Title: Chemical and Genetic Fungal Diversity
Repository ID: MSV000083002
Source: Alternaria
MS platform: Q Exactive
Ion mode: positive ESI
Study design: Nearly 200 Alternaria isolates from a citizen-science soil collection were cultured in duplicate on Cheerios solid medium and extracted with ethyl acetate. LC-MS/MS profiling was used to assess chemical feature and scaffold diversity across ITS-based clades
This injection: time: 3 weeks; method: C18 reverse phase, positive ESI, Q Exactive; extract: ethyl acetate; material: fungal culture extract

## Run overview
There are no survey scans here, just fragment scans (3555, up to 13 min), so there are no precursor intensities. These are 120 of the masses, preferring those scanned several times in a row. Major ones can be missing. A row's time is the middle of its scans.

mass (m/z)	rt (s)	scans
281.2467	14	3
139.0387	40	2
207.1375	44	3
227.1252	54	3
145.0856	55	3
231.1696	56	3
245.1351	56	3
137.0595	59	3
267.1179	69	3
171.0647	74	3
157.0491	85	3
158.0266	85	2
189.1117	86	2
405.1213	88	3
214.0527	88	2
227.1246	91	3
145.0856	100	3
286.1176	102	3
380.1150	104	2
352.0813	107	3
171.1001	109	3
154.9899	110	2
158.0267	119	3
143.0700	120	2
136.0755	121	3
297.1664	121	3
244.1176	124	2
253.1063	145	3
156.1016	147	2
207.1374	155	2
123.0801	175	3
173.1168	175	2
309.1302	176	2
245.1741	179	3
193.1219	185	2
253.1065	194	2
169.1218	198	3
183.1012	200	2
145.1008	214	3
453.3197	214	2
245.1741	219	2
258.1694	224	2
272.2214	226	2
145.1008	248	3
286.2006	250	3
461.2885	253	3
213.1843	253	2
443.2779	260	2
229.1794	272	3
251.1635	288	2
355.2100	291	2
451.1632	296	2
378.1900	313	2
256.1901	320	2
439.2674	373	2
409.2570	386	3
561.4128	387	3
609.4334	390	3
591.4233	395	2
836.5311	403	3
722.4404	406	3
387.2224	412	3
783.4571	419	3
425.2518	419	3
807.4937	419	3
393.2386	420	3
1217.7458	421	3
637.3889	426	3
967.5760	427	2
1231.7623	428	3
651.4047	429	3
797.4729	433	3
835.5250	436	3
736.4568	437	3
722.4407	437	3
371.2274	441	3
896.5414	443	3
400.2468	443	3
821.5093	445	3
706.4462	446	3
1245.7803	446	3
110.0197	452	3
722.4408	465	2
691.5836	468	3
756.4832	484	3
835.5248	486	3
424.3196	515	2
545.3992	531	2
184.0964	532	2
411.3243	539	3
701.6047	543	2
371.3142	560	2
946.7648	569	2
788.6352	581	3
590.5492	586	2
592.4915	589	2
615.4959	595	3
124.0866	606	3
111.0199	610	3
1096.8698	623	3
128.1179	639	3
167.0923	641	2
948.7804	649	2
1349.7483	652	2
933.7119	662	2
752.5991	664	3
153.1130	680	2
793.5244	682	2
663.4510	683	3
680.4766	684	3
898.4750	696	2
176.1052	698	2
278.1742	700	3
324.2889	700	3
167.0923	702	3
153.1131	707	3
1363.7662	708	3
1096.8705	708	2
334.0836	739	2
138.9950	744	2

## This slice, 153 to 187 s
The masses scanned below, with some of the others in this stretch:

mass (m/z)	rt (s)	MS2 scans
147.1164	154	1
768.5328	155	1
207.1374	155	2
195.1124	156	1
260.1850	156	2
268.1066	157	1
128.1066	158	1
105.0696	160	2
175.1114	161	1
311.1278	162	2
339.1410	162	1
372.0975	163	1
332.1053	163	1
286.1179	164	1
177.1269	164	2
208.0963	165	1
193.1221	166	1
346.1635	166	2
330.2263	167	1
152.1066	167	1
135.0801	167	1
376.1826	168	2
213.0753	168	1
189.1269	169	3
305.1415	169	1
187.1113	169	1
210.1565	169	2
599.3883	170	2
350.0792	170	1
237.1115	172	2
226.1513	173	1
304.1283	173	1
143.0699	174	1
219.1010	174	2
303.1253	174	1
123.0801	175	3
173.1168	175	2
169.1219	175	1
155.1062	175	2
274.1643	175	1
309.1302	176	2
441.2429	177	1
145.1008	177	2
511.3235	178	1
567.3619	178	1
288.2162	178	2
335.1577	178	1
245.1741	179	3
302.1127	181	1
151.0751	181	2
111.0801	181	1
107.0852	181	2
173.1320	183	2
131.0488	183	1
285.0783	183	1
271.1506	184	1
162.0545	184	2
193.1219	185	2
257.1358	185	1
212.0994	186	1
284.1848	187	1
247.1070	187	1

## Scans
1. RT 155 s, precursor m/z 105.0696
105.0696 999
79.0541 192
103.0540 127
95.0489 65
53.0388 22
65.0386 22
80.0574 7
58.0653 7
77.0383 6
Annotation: Ion formula C8H9+; adduct and structure open. Estimated probability 1.00.
Fragment ions:
105.0696: C8H9+ (precursor)
79.0541: C6H7+
65.0386: C5H5+
53.0388: C4H5+

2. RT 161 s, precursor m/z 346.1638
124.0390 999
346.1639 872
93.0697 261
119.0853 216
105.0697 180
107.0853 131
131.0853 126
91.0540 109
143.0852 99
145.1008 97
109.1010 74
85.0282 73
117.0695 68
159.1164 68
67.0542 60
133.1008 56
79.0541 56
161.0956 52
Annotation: Ion formula C19H24NO5+; adduct and structure open. Estimated probability 0.97.
Fragment ions:
346.1639: C19H24NO5+ (precursor)
161.0956: C11H13O+
159.1164: C12H15+
145.1008: C11H13+
143.0852: C11H11+
133.1008: C10H13+
131.0853: C10H11+
124.0390: C6H6NO2+
119.0853: C9H11+
117.0695: C9H9+
109.1010: C8H13+
107.0853: C8H11+
105.0697: C8H9+
93.0697: C7H9+
91.0540: C7H7+
85.0282: C4H5O2+
79.0541: C6H7+
67.0542: C5H7+

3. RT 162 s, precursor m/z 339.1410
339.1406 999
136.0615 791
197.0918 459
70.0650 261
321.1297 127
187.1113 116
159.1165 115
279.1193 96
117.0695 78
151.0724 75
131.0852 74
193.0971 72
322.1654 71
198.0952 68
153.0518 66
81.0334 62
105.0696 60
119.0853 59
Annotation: Losses from the precursor: H2O to 321.1297, C2H4O2 to 279.1193, C8H13NO5 to 136.0615. Small ions: 159.1165 C12H15+, 136.0615 C5H6N5+, 131.0852 C10H11+, 119.0853 C9H11+, 117.0695 C9H9+, 105.0696 C8H9+, 81.0334 C5H5O+, 70.0650 C4H8N+. Possible markers: 136.0615 (protonated adenine), 70.0650 (proline immonium). Ranked ion formulas (unconfirmed): C13H19N6O5+ 0.16. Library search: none.

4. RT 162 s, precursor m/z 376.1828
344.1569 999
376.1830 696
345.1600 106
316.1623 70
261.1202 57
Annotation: Best ion formula, uncertain: C17H27N3NaO5+. Estimated probability 0.66. Class: Carboxylic acids and derivatives.
Fragment ions:
376.1830: C17H27N3NaO5+ (precursor)
344.1569: C16H23N3NaO4+
316.1623: C15H23N3NaO3+
261.1202: C12H18N2NaO3+

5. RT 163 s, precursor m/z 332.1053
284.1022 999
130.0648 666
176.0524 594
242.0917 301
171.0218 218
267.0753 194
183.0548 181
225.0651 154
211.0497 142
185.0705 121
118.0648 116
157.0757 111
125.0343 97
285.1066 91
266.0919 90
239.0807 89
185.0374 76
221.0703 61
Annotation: Likely formula C16H17N3O3S ([M+H]+, ion C16H18N3O3S+). Estimated probability 0.98.
Possible structures for C16H17N3O3S [M+H]+ (probability):
0.11 CSC1(Cc2c[nH]c3ccccc23)NC(=O)C(C(C)=O)NC1=O (in silico)
0.05 CSC1(CO)C(=O)NC(=Cc2c[nH]c3ccccc23)C(=O)N1C
0.84 something else
Fragment ions:
284.1022: C15H14N3O3+
267.0753: C15H11N2O3+
266.0919: C15H12N3O2+
242.0917: C13H12N3O2+
239.0807: C14H11N2O2+
225.0651: C13H9N2O2+
221.0703: C14H9N2O+
211.0497: C12H7N2O2+
185.0705: C11H9N2O+
183.0548: C11H7N2O+
176.0524: C10H10NS+
157.0757: C10H9N2+
130.0648: C9H8N+
125.0343: C5H5N2O2+
118.0648: C8H8N+

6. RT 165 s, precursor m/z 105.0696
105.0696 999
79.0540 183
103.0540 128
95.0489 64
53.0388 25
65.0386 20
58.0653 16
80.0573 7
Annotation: Ion formula C8H9+; adduct and structure open. Estimated probability 1.00.
Fragment ions:
105.0696: C8H9+ (precursor)
79.0540: C6H7+
65.0386: C5H5+
53.0388: C4H5+

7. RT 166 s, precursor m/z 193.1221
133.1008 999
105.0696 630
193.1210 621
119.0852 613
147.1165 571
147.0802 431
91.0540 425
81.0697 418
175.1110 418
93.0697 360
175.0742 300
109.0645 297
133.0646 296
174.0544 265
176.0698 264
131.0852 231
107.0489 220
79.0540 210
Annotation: Ion formula C12H17O2+; adduct and structure open. Estimated probability 1.00.
Fragment ions:
193.1210: C12H17O2+ (precursor)
175.1110: C12H15O+
147.1165: C11H15+
147.0802: C10H11O+
133.1008: C10H13+
133.0646: C9H9O+
131.0852: C10H11+
119.0852: C9H11+
109.0645: C7H9O+
107.0489: C7H7O+
105.0696: C8H9+
93.0697: C7H9+
91.0540: C7H7+
81.0697: C6H9+
79.0540: C6H7+

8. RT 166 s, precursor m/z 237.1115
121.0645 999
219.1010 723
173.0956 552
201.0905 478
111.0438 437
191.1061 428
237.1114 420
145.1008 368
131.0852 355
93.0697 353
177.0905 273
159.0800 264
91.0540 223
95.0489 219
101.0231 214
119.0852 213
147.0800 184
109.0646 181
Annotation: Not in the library, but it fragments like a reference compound (CC1C(=O)OC2C3=C(CO)C(=O)C=CC3(C)CCC12) offset by -26.0157 = -C2H2. Formula C13H16O4, [M+H]+. The link is tentative.
Fragment ions:
237.1114: C13H17O4+ (precursor)
219.1010: C13H15O3+
201.0905: C13H13O2+
191.1061: C12H15O2+
177.0905: C11H13O2+
173.0956: C12H13O+
159.0800: C11H11O+
147.0800: C10H11O+
145.1008: C11H13+
131.0852: C10H11+
121.0645: C8H9O+
119.0852: C9H11+
109.0646: C7H9O+
95.0489: C6H7O+
93.0697: C7H9+
91.0540: C7H7+

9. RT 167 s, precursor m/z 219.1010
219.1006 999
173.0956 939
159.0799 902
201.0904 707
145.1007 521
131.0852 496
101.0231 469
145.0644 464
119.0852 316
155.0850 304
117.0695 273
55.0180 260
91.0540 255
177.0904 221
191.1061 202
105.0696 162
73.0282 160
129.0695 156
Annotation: Ion formula C13H15O3+; adduct and structure open. Estimated probability 1.00.
Fragment ions:
219.1006: C13H15O3+ (precursor)
201.0904: C13H13O2+
191.1061: C12H15O2+
177.0904: C11H13O2+
173.0956: C12H13O+
159.0799: C11H11O+
155.0850: C12H11+
145.1007: C11H13+
145.0644: C10H9O+
131.0852: C10H11+
129.0695: C10H9+
119.0852: C9H11+
117.0695: C9H9+
105.0696: C8H9+
101.0231: C4H5O3+
91.0540: C7H7+
73.0282: C3H5O2+
55.0180: C3H3O+

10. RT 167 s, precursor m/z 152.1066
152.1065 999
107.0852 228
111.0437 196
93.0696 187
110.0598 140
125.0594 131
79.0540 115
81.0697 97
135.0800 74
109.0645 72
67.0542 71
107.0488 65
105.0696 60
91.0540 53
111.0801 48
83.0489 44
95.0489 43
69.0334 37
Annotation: Likely formula C9H13NO ([M+H]+, ion C9H14NO+). Estimated probability 0.86.
Fragment ions:
152.1065: C9H14NO+ (precursor)
135.0800: C9H11O+
111.0801: C7H11O+
110.0598: C6H8NO+
109.0645: C7H9O+
107.0852: C8H11+
107.0488: C7H7O+
105.0696: C8H9+
95.0489: C6H7O+
93.0696: C7H9+
91.0540: C7H7+
83.0489: C5H7O+
81.0697: C6H9+
79.0540: C6H7+
69.0334: C4H5O+
67.0542: C5H7+

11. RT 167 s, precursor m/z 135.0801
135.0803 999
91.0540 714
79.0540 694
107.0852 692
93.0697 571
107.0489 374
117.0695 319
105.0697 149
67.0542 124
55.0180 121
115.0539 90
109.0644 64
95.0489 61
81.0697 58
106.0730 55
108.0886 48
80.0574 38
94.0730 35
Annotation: Comes out with scan 10, and the two masses fit one molecule, C9H13NO, as [M+H]+ there and [M+H-NH3]+ here. So this ion is probably C9H11O+.
Fragment ions:
135.0803: C9H11O+ (precursor)
117.0695: C9H9+
109.0644: C7H9O+
107.0852: C8H11+
107.0489: C7H7O+
105.0697: C8H9+
95.0489: C6H7O+
93.0697: C7H9+
91.0540: C7H7+
81.0697: C6H9+
79.0540: C6H7+
67.0542: C5H7+
55.0180: C3H3O+

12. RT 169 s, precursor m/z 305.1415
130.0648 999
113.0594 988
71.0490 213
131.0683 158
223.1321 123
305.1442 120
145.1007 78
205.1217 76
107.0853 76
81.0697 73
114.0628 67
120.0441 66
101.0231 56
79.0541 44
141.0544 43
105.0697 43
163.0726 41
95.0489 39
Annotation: Best ion formula, uncertain: C13H22NO7+. The selected precursor is its M+1 isotope peak. Estimated probability 0.56.

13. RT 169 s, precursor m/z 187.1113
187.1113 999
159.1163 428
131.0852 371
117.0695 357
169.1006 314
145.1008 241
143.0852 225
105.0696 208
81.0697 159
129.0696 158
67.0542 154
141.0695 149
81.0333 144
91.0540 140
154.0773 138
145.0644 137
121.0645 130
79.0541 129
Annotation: Ion formula C13H15O+; adduct and structure open. Estimated probability 0.99.
Fragment ions:
187.1113: C13H15O+ (precursor)
169.1006: C13H13+
159.1163: C12H15+
154.0773: C12H10+•
145.1008: C11H13+
145.0644: C10H9O+
143.0852: C11H11+
141.0695: C11H9+
131.0852: C10H11+
129.0696: C10H9+
121.0645: C8H9O+
117.0695: C9H9+
105.0696: C8H9+
91.0540: C7H7+
81.0697: C6H9+
81.0333: C5H5O+
79.0541: C6H7+
67.0542: C5H7+

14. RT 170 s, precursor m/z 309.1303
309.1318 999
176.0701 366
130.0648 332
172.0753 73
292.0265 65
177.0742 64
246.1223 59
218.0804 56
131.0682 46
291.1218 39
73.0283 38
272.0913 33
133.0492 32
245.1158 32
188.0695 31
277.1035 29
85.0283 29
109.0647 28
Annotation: Best ion formula, uncertain: C14H22NaO6+. This ion alone may not settle the call.

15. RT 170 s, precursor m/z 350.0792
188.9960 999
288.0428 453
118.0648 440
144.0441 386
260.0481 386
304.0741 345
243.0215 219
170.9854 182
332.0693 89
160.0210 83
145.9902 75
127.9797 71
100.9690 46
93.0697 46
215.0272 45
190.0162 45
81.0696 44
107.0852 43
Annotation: Likely formula C15H15N3O5S ([M+H]+, ion C15H16N3O5S+). Estimated probability 0.85.
Fragment ions:
332.0693: C15H14N3O4S+
304.0741: C14H14N3O3S+
288.0428: C13H10N3O3S+
260.0481: C12H10N3O2S+
243.0215: C12H7N2O2S+
215.0272: C11H7N2OS+
190.0162: C6H8NO4S+
188.9960: C5H5N2O4S+
170.9854: C5H3N2O3S+
160.0210: C9H6NS+
145.9902: C4H4NO3S+
144.0441: C9H6NO+
127.9797: C4H2NO2S+
118.0648: C8H8N+
107.0852: C8H11+
100.9690: C3HO2S+
93.0697: C7H9+
81.0696: C6H9+

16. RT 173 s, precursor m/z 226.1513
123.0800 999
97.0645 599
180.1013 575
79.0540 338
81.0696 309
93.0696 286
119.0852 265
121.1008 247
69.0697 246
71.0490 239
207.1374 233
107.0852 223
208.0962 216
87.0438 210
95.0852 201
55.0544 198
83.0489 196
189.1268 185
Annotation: Best ion formula, uncertain: C13H21O3+. The selected precursor is its M+1 isotope peak. Estimated probability 0.51.

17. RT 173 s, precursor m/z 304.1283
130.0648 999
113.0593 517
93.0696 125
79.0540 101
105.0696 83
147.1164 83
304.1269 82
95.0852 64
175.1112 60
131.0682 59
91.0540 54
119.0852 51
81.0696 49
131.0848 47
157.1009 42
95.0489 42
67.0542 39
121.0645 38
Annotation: Likely formula C15H17N3O4 ([M+H]+, ion C15H18N3O4+). Estimated probability 0.84.
Fragment ions:
304.1269: C15H18N3O4+ (precursor)
175.1112: C12H15O+
157.1009: C12H13+
147.1164: C11H15+
131.0848: C10H11+
130.0648: C9H8N+
119.0852: C9H11+
113.0593: C6H9O2+
105.0696: C8H9+
95.0852: C7H11+
95.0489: C6H7O+
93.0696: C7H9+
91.0540: C7H7+
81.0696: C6H9+
79.0540: C6H7+

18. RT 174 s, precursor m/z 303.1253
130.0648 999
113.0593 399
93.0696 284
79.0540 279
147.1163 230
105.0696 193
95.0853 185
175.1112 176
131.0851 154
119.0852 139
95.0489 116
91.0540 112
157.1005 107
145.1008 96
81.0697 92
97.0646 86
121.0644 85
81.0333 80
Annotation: Small ions: 157.1005 C12H13+, 147.1163 C11H15+, 145.1008 C11H13+, 131.0851 C10H11+, 130.0648 C9H8N+, 121.0644 C8H9O+, 119.0852 C9H11+, 113.0593 C6H9O2+, 105.0696 C8H9+, 97.0646 C6H9O+, 95.0853 C7H11+, 95.0489 C6H7O+, 93.0696 C7H9+, 91.0540 C7H7+, 81.0697 C6H9+, 81.0333 C5H5O+, 79.0540 C6H7+. Possible markers: 130.0648 (indole methylene). No formula scored well. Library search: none.

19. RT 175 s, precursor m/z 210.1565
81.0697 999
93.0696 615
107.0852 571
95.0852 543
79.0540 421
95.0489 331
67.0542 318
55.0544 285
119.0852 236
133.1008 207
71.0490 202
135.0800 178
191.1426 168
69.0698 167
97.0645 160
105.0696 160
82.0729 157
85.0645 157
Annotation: Ion formula C13H21O2+; adduct and structure open. The selected precursor is its M+1 isotope peak. Estimated probability 0.95.

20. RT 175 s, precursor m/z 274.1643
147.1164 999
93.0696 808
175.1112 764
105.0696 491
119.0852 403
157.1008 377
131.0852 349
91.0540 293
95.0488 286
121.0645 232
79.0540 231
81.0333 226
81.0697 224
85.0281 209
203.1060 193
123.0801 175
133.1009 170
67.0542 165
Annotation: Best ion formula, uncertain: C13H24NO5+. Estimated probability 0.85.
Fragment ions:
203.1060: C13H15O2+
175.1112: C12H15O+
157.1008: C12H13+
147.1164: C11H15+
133.1009: C10H13+
131.0852: C10H11+
123.0801: C8H11O+
121.0645: C8H9O+
119.0852: C9H11+
105.0696: C8H9+
95.0488: C6H7O+
93.0696: C7H9+
91.0540: C7H7+
85.0281: C4H5O2+
81.0697: C6H9+
81.0333: C5H5O+
79.0540: C6H7+
67.0542: C5H7+

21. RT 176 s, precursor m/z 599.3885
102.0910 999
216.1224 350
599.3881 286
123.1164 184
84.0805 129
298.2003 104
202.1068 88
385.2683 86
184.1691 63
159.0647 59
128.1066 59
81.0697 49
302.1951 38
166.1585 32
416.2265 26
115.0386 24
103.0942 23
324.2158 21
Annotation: Ranked ion formulas (unconfirmed): C31H55N2O9+ 0.55. Under C31H55N2O9+: fragments: 385.2683 C20H37N2O5+, 298.2003 C16H28NO4+, 216.1224 C10H18NO4+, 202.1068 C9H16NO4+, 184.1691 C11H22NO+, 159.0647 C7H11O4+, 128.1066 C7H14NO+, 123.1164 C9H15+, 102.0910 C5H12NO+, 84.0805 C5H10N+, 81.0697 C6H9+. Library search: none.

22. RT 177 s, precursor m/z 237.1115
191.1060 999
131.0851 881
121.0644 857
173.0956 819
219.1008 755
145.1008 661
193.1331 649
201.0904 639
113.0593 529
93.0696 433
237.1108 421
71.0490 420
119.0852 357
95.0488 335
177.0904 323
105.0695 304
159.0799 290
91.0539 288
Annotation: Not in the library, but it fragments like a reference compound (CC1C(=O)OC2C3=C(CO)C(=O)C=CC3(C)CCC12) offset by -26.0157 = -C2H2. Likely C13H16O4, observed as [M+H]+. The scaffold is a hypothesis.
Fragment ions:
237.1108: C13H17O4+ (precursor)
219.1008: C13H15O3+
201.0904: C13H13O2+
191.1060: C12H15O2+
177.0904: C11H13O2+
173.0956: C12H13O+
159.0799: C11H11O+
145.1008: C11H13+
131.0851: C10H11+
121.0644: C8H9O+
119.0852: C9H11+
105.0695: C8H9+
95.0488: C6H7O+
93.0696: C7H9+
91.0539: C7H7+

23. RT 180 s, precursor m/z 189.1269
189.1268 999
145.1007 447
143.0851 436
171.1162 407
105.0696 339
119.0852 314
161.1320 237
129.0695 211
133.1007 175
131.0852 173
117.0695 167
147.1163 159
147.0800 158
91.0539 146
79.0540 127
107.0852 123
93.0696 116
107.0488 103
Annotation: Ion formula C13H17O+; adduct and structure open. Estimated probability 1.00.
Fragment ions:
189.1268: C13H17O+ (precursor)
171.1162: C13H15+
161.1320: C12H17+
147.1163: C11H15+
147.0800: C10H11O+
145.1007: C11H13+
143.0851: C11H11+
133.1007: C10H13+
131.0852: C10H11+
129.0695: C10H9+
119.0852: C9H11+
117.0695: C9H9+
107.0852: C8H11+
107.0488: C7H7O+
105.0696: C8H9+
93.0696: C7H9+
91.0539: C7H7+
79.0540: C6H7+

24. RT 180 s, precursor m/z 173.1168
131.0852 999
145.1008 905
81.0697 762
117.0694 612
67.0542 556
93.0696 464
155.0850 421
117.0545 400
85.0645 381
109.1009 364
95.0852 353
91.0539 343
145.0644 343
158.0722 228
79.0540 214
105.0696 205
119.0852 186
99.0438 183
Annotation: Losses from the precursor: 3 H2O to 119.0852, C4H8 to 117.0545, CH2O2 + H2O to 109.1009. Small ions: 117.0545 C5H9O3+, 109.1009 C8H13+, 99.0438 C5H7O2+, 95.0852 C7H11+, 85.0645 C5H9O+, 81.0697 C6H9+, 67.0542 C5H7+. No formula scored well. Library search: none.

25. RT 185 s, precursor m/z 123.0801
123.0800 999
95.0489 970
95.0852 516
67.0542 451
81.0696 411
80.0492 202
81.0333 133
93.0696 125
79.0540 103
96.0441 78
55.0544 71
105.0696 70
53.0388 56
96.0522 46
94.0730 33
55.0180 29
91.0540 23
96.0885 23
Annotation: Likely formula C8H10O ([M+H]+, ion C8H11O+). Estimated probability 0.84.
Fragment ions:
123.0800: C8H11O+ (precursor)
105.0696: C8H9+
95.0852: C7H11+
95.0489: C6H7O+
93.0696: C7H9+
81.0696: C6H9+
81.0333: C5H5O+
79.0540: C6H7+
67.0542: C5H7+
55.0544: C4H7+
53.0388: C4H5+

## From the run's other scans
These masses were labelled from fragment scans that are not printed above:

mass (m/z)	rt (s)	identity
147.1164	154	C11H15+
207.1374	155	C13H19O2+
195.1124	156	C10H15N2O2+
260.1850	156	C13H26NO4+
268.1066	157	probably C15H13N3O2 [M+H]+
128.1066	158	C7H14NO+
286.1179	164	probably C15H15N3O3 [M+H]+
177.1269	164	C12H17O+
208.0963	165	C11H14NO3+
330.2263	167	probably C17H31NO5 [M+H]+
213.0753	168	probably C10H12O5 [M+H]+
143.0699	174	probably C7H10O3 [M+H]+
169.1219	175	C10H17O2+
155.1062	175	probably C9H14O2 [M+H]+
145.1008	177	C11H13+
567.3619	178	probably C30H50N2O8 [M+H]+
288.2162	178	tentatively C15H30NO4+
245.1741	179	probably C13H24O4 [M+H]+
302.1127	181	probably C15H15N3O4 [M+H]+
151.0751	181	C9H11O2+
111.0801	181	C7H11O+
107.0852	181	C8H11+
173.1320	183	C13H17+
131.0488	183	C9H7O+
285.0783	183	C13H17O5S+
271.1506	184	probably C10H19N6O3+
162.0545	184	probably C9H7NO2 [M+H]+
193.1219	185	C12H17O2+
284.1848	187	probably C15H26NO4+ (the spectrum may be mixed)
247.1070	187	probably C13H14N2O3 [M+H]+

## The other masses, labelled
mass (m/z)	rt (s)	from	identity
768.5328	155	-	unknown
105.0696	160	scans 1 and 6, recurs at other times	C8H9+ (perhaps background, or a peak's tail)
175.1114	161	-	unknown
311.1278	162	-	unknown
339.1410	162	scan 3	unknown
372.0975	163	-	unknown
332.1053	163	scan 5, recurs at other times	probably C16H17N3O3S [M+H]+ (perhaps background, or a peak's tail)
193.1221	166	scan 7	C12H17O2+
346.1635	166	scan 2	C19H24NO5+
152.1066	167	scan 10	probably C9H13NO [M+H]+
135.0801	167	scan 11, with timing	probably [M+H-NH3]+ of the molecule that gives 152.1066 (C9H13NO)
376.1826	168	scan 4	tentatively C17H27N3NaO5+
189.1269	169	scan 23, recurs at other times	C13H17O+ (perhaps background, or a peak's tail)
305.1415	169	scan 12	perhaps an isotope peak of C13H22NO7+
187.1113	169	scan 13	C13H15O+
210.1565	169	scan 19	perhaps an isotope peak of C13H21O2+
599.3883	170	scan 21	unknown
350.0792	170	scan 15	probably C15H15N3O5S [M+H]+
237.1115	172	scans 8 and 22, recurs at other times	probably C13H16O4 [M+H]+ (perhaps background, or a peak's tail)
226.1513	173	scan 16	perhaps an isotope peak of C13H21O3+
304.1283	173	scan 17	probably C15H17N3O4 [M+H]+
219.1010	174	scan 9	C13H15O3+
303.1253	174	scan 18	unknown
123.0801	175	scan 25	probably C8H10O [M+H]+
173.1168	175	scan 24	unknown
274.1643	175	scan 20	tentatively C13H24NO5+
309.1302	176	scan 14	tentatively C14H22NaO6+
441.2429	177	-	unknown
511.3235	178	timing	probably [2M+Na]+ of the molecule that gives 245.1741 (C13H24O4)
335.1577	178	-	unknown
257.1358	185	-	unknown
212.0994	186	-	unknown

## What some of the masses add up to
- At 167 s, 2 masses probably come from one molecule, C9H13NO: 152.1066 [M+H]+ and 135.0801 [M+H-NH3]+.
- At 179 s, 2 masses probably come from one molecule, C13H24O4: 245.1741 [M+H]+ and 511.3235 [2M+Na]+.